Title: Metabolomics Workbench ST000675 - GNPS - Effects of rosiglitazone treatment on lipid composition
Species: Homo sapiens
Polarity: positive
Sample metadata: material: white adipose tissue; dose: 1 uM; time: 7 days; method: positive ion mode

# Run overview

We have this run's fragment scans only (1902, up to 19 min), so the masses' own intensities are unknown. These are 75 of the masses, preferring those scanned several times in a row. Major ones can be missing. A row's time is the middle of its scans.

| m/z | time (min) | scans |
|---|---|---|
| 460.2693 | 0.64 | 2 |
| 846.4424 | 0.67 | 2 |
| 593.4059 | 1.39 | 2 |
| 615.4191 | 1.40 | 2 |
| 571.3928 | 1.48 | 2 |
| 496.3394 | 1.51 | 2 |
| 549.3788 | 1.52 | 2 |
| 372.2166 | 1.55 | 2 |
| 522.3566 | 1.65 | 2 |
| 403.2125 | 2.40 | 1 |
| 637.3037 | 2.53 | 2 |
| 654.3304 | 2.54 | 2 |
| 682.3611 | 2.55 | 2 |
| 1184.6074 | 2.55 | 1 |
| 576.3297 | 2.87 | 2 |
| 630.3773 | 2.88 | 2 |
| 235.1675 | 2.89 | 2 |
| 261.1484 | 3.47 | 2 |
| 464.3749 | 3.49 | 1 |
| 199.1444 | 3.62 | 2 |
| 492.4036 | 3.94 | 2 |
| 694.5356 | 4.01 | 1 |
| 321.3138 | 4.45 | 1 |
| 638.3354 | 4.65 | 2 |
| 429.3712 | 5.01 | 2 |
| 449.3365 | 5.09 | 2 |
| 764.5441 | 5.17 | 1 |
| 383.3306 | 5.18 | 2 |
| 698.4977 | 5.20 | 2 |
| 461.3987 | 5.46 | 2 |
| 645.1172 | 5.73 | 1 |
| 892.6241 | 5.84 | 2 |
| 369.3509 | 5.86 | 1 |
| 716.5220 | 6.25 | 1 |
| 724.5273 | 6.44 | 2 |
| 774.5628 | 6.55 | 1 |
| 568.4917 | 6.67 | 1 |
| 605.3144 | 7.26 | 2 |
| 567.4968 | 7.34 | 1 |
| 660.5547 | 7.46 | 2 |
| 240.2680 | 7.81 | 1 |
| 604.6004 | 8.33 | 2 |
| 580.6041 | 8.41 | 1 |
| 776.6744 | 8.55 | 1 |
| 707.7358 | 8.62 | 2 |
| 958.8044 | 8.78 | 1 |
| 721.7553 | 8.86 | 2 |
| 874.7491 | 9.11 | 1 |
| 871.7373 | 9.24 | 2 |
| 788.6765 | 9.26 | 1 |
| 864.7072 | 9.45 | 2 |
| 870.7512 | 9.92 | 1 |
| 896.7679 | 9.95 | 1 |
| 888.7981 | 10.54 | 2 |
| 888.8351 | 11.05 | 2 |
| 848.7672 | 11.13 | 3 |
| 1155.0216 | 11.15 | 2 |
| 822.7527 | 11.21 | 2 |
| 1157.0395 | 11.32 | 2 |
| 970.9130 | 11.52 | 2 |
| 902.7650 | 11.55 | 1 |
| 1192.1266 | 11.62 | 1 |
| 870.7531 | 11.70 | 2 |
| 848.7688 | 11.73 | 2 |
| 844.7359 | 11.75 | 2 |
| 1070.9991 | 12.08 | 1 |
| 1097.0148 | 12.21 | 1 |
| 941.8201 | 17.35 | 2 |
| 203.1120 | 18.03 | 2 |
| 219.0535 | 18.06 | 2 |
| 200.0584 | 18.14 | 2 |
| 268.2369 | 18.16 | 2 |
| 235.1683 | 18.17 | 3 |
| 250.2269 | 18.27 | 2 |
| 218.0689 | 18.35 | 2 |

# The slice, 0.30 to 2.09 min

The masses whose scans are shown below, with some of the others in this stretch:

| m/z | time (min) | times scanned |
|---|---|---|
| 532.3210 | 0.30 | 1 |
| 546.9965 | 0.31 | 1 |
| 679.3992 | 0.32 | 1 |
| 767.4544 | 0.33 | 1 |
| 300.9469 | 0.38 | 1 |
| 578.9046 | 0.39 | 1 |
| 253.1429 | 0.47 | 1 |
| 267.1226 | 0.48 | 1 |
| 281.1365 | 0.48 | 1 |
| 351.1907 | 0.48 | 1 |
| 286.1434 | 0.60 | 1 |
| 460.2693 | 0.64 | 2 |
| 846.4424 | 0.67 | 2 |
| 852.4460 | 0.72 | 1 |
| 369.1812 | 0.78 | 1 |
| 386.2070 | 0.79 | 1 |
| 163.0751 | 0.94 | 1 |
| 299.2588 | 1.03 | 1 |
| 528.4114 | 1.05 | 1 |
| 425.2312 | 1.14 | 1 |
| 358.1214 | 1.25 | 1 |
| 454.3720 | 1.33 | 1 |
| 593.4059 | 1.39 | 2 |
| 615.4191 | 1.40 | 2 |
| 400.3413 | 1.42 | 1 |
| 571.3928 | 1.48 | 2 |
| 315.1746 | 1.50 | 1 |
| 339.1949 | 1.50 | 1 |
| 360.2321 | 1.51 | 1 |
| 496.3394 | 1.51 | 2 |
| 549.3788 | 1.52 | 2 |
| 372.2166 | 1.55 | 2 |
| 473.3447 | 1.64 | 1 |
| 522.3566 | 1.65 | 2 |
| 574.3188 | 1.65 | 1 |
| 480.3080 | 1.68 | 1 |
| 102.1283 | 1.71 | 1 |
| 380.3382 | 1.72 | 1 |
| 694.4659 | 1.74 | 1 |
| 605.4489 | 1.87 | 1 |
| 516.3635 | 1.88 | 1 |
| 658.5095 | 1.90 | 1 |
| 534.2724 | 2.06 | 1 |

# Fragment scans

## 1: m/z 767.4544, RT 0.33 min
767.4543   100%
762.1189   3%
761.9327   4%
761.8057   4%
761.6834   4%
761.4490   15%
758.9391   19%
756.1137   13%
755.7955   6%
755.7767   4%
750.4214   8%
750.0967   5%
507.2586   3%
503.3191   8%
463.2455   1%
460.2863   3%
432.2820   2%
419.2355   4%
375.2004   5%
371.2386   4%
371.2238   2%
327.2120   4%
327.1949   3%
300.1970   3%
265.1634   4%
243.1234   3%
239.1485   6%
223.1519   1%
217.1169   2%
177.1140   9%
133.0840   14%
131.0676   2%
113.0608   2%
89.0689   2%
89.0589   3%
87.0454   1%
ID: Small ions: 113.0608 C6H9O2+, 89.0589 C4H9O2+, 87.0454 C4H7O2+. Commonly read as 89.0589 (polyethylene glycol unit), though other structures fit.

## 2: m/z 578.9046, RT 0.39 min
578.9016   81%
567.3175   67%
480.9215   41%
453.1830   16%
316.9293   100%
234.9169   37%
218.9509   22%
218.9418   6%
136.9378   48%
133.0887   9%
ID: Likely inorganic or metal-containing ion. This scan alone may not settle the call. Confidence 0.78.

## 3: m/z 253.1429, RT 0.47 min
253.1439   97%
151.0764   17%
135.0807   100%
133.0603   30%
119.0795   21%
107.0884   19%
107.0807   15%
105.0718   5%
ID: Best ion formula, uncertain: C14H21O4+. Confidence 0.71.
Peak formulas, by exact mass:
  253.1439: C14H21O4+ (precursor)
  151.0764: C9H11O2+
  135.0807: C9H11O+
Structure candidates for C14H20O4 [M+H]+, most likely first:
  9% diethyl 2-but-1-ynyl-2-prop-1-enylpropanedioate, CC=CC(C#CCC)(C(=O)OCC)C(=O)OCC
  3% diethyl 3-ethenylcyclohex-3-ene-1,1-dicarboxylate, C=CC1=CCCC(C(=O)OCC)(C(=O)OCC)C1
  88% not listed

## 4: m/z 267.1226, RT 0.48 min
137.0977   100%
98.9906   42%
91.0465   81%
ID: Best ion formula, uncertain: C14H19O5+. This scan alone may not settle the call.

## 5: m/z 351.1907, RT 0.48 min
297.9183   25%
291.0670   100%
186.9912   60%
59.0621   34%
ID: Best ion formula, uncertain: C18H27N2O5+.

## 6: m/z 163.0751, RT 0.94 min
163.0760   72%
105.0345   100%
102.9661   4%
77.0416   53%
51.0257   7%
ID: Best ion formula, uncertain: C10H11O2+. This spectrum alone may not be enough to confirm it. Confidence 0.77.
Peak formulas, by exact mass:
  163.0760: C10H11O2+ (precursor)
  105.0345: C7H5O+
Structure candidates for C10H10O2 [M+H]+, most likely first:
  23% Allyl benzoate, C=CCOC(=O)c1ccccc1
  5% Benzoylacetone, CC(=O)CC(=O)c1ccccc1
  3% cyclopropyl benzoate, O=C(OC1CC1)c1ccccc1
  69% not listed

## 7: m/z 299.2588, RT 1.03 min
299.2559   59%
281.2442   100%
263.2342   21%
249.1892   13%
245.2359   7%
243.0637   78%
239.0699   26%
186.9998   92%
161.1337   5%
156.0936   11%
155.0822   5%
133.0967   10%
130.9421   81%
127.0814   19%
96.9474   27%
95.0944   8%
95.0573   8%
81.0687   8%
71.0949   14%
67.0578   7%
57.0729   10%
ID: No annotation.

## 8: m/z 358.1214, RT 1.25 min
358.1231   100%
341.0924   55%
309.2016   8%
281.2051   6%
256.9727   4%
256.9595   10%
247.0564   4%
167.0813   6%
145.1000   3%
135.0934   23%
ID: Ranked ion formulas (unconfirmed): C18H17FN3O4+, score 0.15.

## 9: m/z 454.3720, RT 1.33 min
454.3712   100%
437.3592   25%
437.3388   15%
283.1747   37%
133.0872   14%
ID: Best ion formula, uncertain: C23H52NO7+. Confidence 0.50.
Peak formulas, by exact mass:
  454.3712: C23H52NO7+ (precursor)
  283.1747: C12H27O7+
  133.0872: C6H13O3+
Structure candidates for C23H48O7 [M+NH4]+, most likely first:
  24% CCCCCCCCCCCOCCOCCOCCOCCOCCOCCO
  76% not listed

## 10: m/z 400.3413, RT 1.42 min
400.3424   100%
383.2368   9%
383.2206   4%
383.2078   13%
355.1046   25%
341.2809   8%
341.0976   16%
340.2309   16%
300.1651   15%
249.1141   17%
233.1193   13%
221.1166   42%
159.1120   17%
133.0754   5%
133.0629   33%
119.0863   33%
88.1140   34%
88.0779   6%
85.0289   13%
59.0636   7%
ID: Best ion formula, uncertain: C23H46NO4+.

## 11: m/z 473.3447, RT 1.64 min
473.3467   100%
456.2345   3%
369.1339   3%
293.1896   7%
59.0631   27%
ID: Ion formula C24H50NaO7+; adduct and structure open. This ion alone may not settle the call.

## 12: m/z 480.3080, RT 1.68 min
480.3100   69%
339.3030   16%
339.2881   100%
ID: Best ion formula, uncertain: C23H47NO7P+. Confidence 0.85. Likely class: Glycerophospholipids.
Peak formulas, by exact mass:
  480.3100: C23H47NO7P+ (precursor)
  339.2881: C21H39O3+

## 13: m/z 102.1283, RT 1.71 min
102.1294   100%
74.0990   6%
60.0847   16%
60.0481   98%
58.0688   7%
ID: Best ion formula, uncertain: C6H16N+. May be an in-source fragment.

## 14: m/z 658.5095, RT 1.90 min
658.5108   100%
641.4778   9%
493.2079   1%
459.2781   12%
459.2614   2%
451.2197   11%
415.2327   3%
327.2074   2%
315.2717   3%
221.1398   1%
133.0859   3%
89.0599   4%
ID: Best ion formula, uncertain: C33H72NO11+. This scan alone may not settle the call.

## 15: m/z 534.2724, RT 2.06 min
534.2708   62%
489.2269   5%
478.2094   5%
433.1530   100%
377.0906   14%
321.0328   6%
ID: Ranked ion formulas (unconfirmed): C29H41KN3O4+, score 0.62. The first would be C29H41N3O4 as [M+K]+. Under C29H41KN3O4+: assigned product ions: 478.2094 C25H33KN3O4+, 433.1530 C23H26KN2O4+, 377.0906 C19H18KN2O4+.

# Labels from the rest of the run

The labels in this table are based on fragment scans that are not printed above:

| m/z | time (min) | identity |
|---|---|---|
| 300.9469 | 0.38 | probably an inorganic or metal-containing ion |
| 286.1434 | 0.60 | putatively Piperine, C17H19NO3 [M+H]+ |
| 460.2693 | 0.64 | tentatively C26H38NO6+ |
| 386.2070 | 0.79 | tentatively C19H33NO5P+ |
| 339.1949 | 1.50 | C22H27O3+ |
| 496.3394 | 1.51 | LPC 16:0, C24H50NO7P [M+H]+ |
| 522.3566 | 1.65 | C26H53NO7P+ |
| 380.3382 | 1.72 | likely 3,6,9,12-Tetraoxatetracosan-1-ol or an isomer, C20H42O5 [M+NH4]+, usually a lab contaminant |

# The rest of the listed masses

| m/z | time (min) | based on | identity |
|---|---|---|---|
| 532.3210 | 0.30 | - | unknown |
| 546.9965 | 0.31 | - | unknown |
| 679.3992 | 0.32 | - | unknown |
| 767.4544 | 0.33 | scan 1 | unknown |
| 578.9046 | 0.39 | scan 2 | probably an inorganic or metal-containing ion |
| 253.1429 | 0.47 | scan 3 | tentatively C14H21O4+ |
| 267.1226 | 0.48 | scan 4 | tentatively C14H19O5+ |
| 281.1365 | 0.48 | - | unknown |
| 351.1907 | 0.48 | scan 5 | tentatively C18H27N2O5+ |
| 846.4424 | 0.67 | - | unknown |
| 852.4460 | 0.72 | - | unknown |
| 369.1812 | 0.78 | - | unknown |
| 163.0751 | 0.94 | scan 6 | tentatively C10H11O2+ |
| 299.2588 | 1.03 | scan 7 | unknown |
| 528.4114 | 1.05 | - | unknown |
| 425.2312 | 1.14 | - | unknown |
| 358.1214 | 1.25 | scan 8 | unknown |
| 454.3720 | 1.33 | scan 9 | tentatively C23H52NO7+ |
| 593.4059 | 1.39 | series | likely an ethoxylated polymer, one of a series with steps of C2H4O |
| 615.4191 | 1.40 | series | likely an ethoxylated polymer, one of a series with steps of C2H4O |
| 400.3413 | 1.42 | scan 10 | tentatively C23H46NO4+ |
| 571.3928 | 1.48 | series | likely an ethoxylated polymer, one of a series with steps of C2H4O |
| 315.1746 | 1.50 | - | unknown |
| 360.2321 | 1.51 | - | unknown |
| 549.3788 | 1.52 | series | likely an ethoxylated polymer, one of a series with steps of C2H4O |
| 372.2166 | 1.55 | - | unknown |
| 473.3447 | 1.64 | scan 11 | probably C24H50NaO7+ |
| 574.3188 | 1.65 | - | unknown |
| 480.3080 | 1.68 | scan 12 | tentatively C23H47NO7P+ |
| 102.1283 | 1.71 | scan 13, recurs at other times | tentatively C6H16N+ (perhaps background, or a peak's tail) |
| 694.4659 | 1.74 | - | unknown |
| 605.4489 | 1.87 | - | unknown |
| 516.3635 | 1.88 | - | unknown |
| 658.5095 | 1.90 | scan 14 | tentatively C33H72NO11+ |
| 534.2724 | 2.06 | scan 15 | unknown |